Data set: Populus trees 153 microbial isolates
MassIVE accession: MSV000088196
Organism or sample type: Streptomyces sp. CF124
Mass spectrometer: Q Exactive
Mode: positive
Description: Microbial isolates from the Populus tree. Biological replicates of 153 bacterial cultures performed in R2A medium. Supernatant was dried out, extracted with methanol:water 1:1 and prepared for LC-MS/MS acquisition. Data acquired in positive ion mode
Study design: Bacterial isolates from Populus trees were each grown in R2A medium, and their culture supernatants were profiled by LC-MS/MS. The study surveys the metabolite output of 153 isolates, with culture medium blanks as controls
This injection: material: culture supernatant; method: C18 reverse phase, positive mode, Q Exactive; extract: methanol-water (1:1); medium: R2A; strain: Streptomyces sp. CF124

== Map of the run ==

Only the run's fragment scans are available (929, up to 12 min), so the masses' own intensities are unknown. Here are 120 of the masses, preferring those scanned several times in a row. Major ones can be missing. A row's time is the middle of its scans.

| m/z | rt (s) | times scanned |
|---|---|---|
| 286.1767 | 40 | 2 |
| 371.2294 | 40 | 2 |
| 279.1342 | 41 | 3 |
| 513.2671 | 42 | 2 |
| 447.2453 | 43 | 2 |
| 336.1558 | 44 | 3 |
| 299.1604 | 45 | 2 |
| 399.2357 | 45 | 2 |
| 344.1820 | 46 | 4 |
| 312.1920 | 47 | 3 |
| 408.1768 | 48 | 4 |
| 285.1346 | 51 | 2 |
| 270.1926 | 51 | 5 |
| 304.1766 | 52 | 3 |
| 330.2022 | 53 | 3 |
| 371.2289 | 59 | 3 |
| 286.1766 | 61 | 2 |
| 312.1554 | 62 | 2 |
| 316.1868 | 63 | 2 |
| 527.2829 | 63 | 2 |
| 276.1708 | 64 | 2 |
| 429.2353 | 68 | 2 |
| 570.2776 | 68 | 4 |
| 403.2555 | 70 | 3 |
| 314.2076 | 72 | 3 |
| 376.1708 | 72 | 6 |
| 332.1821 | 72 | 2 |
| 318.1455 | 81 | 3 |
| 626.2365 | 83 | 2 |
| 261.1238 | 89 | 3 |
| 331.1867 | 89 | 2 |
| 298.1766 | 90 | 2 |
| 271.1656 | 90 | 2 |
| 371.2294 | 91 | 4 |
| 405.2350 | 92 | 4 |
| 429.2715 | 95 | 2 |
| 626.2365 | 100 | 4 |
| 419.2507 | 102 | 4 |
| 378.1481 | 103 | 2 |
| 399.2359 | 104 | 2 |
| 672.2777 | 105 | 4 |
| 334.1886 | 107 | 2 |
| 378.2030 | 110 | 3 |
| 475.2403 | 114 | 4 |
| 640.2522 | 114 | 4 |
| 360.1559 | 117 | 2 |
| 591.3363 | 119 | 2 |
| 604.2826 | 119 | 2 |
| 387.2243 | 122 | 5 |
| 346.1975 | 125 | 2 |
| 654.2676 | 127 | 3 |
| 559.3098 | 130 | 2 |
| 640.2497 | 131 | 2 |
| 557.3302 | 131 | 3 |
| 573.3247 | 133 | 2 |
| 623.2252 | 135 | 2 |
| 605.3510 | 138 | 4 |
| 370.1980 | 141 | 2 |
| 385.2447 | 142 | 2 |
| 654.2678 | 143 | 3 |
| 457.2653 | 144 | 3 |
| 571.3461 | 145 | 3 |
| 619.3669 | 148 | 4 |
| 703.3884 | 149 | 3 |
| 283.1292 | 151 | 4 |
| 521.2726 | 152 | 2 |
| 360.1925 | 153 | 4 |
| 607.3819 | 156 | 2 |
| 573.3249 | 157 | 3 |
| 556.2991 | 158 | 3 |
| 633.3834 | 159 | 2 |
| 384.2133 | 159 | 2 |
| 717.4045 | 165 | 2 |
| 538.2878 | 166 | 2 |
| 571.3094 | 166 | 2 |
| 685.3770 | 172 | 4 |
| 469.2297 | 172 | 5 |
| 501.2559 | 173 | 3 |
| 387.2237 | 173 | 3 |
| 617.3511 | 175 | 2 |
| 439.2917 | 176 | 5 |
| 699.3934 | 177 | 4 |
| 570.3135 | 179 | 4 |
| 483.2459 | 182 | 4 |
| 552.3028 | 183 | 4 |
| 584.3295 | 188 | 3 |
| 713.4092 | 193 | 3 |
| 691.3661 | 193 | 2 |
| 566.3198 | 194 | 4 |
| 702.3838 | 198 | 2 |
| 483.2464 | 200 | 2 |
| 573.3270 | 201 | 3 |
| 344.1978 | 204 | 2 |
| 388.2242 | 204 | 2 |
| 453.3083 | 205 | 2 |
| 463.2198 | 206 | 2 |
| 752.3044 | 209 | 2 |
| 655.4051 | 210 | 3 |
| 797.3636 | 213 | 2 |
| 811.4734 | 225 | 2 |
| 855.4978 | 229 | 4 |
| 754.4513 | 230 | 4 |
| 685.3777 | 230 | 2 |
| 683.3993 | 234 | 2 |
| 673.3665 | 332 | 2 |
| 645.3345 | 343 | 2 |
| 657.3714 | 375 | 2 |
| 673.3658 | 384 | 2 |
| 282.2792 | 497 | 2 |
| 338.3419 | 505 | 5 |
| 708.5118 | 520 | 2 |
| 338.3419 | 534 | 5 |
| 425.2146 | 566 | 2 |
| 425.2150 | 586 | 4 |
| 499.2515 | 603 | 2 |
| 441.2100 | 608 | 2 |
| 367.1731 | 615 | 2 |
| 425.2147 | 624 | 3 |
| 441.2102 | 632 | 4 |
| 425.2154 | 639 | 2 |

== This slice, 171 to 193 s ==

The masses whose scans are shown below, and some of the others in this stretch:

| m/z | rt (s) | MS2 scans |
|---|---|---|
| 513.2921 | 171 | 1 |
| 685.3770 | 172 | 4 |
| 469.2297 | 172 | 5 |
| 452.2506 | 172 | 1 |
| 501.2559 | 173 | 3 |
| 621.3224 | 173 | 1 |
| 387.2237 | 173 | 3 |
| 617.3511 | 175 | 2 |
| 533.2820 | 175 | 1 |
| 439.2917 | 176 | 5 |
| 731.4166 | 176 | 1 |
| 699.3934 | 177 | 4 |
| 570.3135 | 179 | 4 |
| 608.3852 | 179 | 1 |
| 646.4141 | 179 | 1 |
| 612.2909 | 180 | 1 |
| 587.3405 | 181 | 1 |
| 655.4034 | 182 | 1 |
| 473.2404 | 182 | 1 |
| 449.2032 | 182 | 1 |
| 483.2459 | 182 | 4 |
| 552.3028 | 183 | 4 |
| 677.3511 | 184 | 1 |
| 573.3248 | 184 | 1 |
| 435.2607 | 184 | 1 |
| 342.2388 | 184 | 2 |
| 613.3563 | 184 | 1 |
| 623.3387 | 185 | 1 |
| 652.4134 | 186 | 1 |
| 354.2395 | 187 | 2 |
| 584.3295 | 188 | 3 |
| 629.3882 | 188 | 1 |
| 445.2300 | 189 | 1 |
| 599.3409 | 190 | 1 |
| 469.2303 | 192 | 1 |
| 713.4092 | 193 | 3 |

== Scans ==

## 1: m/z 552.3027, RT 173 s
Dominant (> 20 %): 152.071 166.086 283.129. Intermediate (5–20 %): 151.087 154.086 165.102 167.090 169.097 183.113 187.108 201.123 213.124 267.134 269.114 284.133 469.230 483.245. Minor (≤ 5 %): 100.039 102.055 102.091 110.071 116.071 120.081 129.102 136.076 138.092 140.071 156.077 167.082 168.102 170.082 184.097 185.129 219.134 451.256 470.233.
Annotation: Small ions: 169.097 C8H13N2O2+, 166.086 C9H12NO2+, 165.102 C9H13N2O+, 154.086 C8H12NO2+, 152.071 C8H10NO2+, 151.087 C8H11N2O+. Formula candidates: C26H42N5O8+ 0.15.

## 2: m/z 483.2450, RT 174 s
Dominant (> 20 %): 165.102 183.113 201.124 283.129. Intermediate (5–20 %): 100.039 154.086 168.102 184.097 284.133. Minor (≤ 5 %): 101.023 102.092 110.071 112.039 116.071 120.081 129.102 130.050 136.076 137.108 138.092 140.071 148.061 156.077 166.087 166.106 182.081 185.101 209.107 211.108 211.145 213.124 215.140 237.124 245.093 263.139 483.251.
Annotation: Tentative composition C22H35N4O8+. Confidence 0.57.
Peaks:
100.039 = C4H6NO2+
138.092 = C8H12NO+
154.086 = C8H12NO2+
165.102 = C9H13N2O+
168.102 = C9H14NO2+
183.113 = C9H15N2O2+
184.097 = C9H14NO3+
283.129 = C13H19N2O5+

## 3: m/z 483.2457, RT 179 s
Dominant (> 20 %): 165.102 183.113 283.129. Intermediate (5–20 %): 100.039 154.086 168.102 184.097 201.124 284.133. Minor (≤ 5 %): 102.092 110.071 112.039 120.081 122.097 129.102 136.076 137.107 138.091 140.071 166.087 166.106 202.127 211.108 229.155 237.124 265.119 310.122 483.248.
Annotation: Tentative composition C22H35N4O8+. Confidence 0.57.
Peaks:
100.039 = C4H6NO2+
154.086 = C8H12NO2+
165.102 = C9H13N2O+
168.102 = C9H14NO2+
183.113 = C9H15N2O2+
184.097 = C9H14NO3+
283.129 = C13H19N2O5+
483.248 = C22H35N4O8+ (precursor)

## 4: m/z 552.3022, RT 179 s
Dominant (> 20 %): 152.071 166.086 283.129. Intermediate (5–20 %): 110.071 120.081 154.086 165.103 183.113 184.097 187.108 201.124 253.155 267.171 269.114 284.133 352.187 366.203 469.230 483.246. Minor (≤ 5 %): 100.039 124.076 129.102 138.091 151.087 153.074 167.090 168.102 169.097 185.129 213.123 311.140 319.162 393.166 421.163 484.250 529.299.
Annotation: Small ions: 166.086 C9H12NO2+, 165.103 C9H13N2O+, 154.086 C8H12NO2+, 152.071 C8H10NO2+, 120.081 C8H10N+, 110.071 C5H8N3+.

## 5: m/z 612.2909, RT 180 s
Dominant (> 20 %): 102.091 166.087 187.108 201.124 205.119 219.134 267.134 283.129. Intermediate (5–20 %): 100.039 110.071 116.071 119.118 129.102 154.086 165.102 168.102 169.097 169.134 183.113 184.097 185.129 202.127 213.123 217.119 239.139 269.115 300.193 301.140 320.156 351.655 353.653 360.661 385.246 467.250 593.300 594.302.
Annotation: Small ions: 169.134 C9H17N2O+, 169.097 C8H13N2O2+, 168.102 C9H14NO2+, 166.087 C9H12NO2+, 165.102 C9H13N2O+, 154.086 C8H12NO2+, 129.102 C6H13N2O+, 119.118 C5H15N2O+, 116.071 C5H10NO2+, 110.071 C5H8N3+, 102.091 C5H12NO+, 100.039 C4H6NO2+.

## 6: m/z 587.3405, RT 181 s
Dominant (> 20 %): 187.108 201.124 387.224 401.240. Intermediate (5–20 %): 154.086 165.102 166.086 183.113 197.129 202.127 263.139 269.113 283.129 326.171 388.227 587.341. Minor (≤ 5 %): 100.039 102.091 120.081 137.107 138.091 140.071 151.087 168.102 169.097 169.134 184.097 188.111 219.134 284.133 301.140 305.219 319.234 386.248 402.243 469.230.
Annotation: [M+H]+ of desmethylenylnocardamine (C26H46N6O9); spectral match. O=C1CCC(=O)N(O)CCCCCNC(=O)CCC(=O)N(O)CCCCNC(=O)CCC(=O)N(O)CCCCCN1 Isomers are not excluded.
Peaks:
100.039 = C4H6NO2+
102.091 = C5H12NO+
138.091 = C8H12NO+
140.071 = C7H10NO2+
151.087 = C8H11N2O+
154.086 = C8H12NO2+
165.102 = C9H13N2O+
166.086 = C9H12NO2+
168.102 = C9H14NO2+
169.097 = C8H13N2O2+
183.113 = C9H15N2O2+
184.097 = C9H14NO3+
187.108 = C8H15N2O3+
219.134 = C9H19N2O4+
269.113 = C12H17N2O5+
283.129 = C13H19N2O5+
301.140 = C13H21N2O6+
305.219 = C13H29N4O4+
387.224 = C17H31N4O6+
401.240 = C18H33N4O6+
587.341 = C26H47N6O9+ (precursor)

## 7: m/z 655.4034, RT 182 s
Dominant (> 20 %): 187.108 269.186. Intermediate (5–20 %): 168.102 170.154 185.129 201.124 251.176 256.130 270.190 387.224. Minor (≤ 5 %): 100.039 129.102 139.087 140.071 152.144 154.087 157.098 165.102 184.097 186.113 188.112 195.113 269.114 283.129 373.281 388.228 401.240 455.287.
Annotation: Likely formula C31H54N6O9 ([M+H]+, ion C31H55N6O9+). This scan alone may not settle the call. Confidence 0.77.
Peaks:
168.102 = C9H14NO2+
170.154 = C10H20NO+
185.129 = C9H17N2O2+
187.108 = C8H15N2O3+
251.176 = C14H23N2O2+
256.130 = C11H18N3O4+
269.186 = C14H25N2O3+
387.224 = C17H31N4O6+

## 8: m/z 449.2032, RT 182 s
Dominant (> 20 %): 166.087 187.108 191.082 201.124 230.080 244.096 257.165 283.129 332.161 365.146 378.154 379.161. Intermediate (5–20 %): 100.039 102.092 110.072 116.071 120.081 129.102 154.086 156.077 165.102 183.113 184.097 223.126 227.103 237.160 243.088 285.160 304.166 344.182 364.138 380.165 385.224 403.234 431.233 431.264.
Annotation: Small ions: 166.087 C9H12NO2+, 165.102 C9H13N2O+, 156.077 C6H10N3O2+, 154.086 C8H12NO2+, 129.102 C6H13N2O+, 120.081 C8H10N+, 116.071 C5H10NO2+, 110.072 C5H8N3+, 102.092 C5H12NO+, 100.039 C4H6NO2+. Often a marker: 120.081 (phenylalanine immonium); isomers are possible. Formula candidates: C21H29N4O7+ 0.28.

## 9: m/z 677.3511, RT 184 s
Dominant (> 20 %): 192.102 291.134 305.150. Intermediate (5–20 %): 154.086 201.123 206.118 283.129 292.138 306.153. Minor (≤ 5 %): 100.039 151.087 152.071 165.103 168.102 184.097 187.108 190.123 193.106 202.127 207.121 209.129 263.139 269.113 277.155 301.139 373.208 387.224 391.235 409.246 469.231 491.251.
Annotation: Tentative composition C32H49N6O10+. Confidence 0.60.
Peaks:
154.086 = C8H12NO2+
192.102 = C11H14NO2+
206.118 = C12H16NO2+
283.129 = C13H19N2O5+
291.134 = C15H19N2O4+
305.150 = C16H21N2O4+

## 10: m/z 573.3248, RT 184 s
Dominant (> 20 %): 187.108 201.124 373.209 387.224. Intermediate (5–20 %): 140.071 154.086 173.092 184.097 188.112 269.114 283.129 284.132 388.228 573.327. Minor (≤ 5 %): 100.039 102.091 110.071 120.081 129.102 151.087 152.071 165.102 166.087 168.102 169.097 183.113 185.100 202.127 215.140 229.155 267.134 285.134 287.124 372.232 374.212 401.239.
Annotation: [M+H]+ of C25H44N6O9. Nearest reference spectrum 1,11,21-trihydroxy-1,6,11,16,21,26-hexazacyclohentriacontane-2,5,12,15,22,25-hexone, N1CCCCCN(O)C(=O)CCC(=O)NCCCCN(O)C(=O)CCC(=O)NCCCCN(O)C(=O)CCC1=O; the fit is partial, so an isomer is as likely.
Peaks:
100.039 = C4H6NO2+
102.091 = C5H12NO+
140.071 = C7H10NO2+
151.087 = C8H11N2O+
152.071 = C8H10NO2+
154.086 = C8H12NO2+
165.102 = C9H13N2O+
166.087 = C9H12NO2+
169.097 = C8H13N2O2+
183.113 = C9H15N2O2+
184.097 = C9H14NO3+
187.108 = C8H15N2O3+
269.114 = C12H17N2O5+
283.129 = C13H19N2O5+
373.209 = C16H29N4O6+
387.224 = C17H31N4O6+
573.327 = C25H45N6O9+ (precursor)

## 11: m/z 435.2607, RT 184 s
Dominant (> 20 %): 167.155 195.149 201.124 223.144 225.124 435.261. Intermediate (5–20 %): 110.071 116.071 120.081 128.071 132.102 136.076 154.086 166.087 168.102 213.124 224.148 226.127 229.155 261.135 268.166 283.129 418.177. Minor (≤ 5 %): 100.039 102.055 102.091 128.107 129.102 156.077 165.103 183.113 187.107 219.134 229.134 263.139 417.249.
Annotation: Likely formula C22H34N4O5 ([M+H]+, ion C22H35N4O5+). Confidence 0.78.
Peaks:
100.039 = C4H6NO2+
102.091 = C5H12NO+
110.071 = C5H8N3+
116.071 = C5H10NO2+
120.081 = C8H10N+
128.071 = C6H10NO2+
128.107 = C7H14NO+
129.102 = C6H13N2O+
132.102 = C6H14NO2+
136.076 = C8H10NO+
154.086 = C8H12NO2+
156.077 = C6H10N3O2+
165.103 = C9H13N2O+
166.087 = C9H12NO2+
167.155 = C10H19N2+
168.102 = C9H14NO2+
183.113 = C9H15N2O2+
187.107 = C8H15N2O3+
195.149 = C11H19N2O+
213.124 = C10H17N2O3+
219.134 = C9H19N2O4+
223.144 = C12H19N2O2+
225.124 = C11H17N2O3+
229.134 = C14H17N2O+
229.155 = C11H21N2O3+
261.135 = C13H17N4O2+
263.139 = C14H19N2O3+
268.166 = C13H22N3O3+
283.129 = C13H19N2O5+
435.261 = C22H35N4O5+ (precursor)

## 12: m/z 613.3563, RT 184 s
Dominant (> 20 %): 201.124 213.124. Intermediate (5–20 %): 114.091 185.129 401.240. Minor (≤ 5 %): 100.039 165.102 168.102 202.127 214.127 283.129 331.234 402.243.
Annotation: Likely formula C28H48N6O9 ([M+H]+, ion C28H49N6O9+). Confidence 0.89.
Peaks:
114.091 = C6H12NO+
185.129 = C9H17N2O2+
213.124 = C10H17N2O3+
283.129 = C13H19N2O5+
401.240 = C18H33N4O6+

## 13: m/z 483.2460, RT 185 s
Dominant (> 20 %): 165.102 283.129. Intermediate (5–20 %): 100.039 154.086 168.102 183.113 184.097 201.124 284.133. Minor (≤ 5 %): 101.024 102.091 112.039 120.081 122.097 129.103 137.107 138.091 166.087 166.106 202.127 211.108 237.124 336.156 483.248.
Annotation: Tentative composition C22H35N4O8+. Confidence 0.57.
Peaks:
100.039 = C4H6NO2+
154.086 = C8H12NO2+
165.102 = C9H13N2O+
168.102 = C9H14NO2+
183.113 = C9H15N2O2+
184.097 = C9H14NO3+
283.129 = C13H19N2O5+
483.248 = C22H35N4O8+ (precursor)

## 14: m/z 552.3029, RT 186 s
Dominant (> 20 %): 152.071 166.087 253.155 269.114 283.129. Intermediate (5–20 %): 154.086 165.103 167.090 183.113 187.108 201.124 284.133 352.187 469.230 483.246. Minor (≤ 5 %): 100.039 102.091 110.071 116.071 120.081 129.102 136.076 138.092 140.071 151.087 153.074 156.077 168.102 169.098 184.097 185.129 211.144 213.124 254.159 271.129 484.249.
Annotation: Small ions: 166.087 C9H12NO2+, 165.103 C9H13N2O+, 154.086 C8H12NO2+, 152.071 C8H10NO2+. Formula candidates: C26H42N5O8+ 0.30.

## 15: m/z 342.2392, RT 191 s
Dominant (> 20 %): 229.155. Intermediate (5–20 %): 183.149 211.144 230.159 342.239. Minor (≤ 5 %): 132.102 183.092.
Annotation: [M+H]+ of C17H31N3O4: diprotin A, CCC(C)C(N)C(=O)N1CCCC1C(=O)NC(C(=O)O)C(C)CC, or an isomer much like it. Confidence 0.98. Likely class: Carboxylic acids and derivatives.
Peaks:
183.149 = C10H19N2O+
211.144 = C11H19N2O2+
229.155 = C11H21N2O3+
342.239 = C17H32N3O4+ (precursor)
Candidates for C17H31N3O4 [M+H]+, with the chance of each:
diprotin A, CCC(C)C(N)C(=O)N1CCCC1C(=O)NC(C(=O)O)C(C)CC (20%)
Leu-Pro-Ile, CCC(C)C(NC(=O)C1CCCN1C(=O)C(N)CC(C)C)C(=O)O (7%)
Ile-Pro-Leu, CCC(C)C(N)C(=O)N1CCCC1C(=O)NC(CC(C)C)C(=O)O (6%)
Leu-Pro-Leu, CC(C)CC(N)C(=O)N1CCCC1C(=O)NC(CC(C)C)C(=O)O (5%)
none of these (62%)

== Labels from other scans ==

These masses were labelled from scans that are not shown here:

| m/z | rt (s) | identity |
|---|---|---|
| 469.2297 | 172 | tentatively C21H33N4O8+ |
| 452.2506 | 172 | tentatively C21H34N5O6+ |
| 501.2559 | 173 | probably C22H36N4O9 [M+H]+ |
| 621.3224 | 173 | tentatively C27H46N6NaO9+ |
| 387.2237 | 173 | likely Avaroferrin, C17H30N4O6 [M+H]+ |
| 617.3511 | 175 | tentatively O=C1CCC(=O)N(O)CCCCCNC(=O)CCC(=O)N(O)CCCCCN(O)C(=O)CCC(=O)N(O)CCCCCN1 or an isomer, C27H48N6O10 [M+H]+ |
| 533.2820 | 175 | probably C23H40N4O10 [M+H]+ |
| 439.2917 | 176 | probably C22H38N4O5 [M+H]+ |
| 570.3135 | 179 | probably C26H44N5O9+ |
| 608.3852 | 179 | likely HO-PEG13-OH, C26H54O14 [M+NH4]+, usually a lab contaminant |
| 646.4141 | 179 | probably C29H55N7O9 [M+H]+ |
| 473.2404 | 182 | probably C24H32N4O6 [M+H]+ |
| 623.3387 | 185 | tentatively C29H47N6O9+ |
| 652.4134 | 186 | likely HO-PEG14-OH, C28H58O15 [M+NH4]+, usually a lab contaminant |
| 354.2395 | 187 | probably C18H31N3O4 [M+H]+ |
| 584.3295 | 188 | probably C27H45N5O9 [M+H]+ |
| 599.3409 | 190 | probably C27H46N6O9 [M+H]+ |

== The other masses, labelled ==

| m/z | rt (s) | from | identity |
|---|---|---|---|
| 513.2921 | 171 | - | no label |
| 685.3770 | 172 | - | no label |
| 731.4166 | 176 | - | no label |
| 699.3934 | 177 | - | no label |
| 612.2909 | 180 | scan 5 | no label |
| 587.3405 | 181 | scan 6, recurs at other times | putatively desmethylenylnocardamine, C26H46N6O9 [M+H]+ (perhaps background, or a peak's tail) |
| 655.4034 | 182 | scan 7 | probably C31H54N6O9 [M+H]+ |
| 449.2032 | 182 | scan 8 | no label |
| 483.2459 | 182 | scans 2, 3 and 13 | tentatively C22H35N4O8+ |
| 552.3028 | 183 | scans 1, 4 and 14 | no label |
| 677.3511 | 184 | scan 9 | tentatively C32H49N6O10+ |
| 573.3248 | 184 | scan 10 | tentatively 1,11,21-trihydroxy-1,6,11,16,21,26-hexazacyclohentriacontane-2,5,12,15,22,25-hexone or an isomer, C25H44N6O9 [M+H]+ |
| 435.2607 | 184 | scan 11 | probably C22H34N4O5 [M+H]+ |
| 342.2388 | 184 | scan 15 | diprotin A or an isomer, C17H31N3O4 [M+H]+ |
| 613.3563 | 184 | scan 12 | probably C28H48N6O9 [M+H]+ |
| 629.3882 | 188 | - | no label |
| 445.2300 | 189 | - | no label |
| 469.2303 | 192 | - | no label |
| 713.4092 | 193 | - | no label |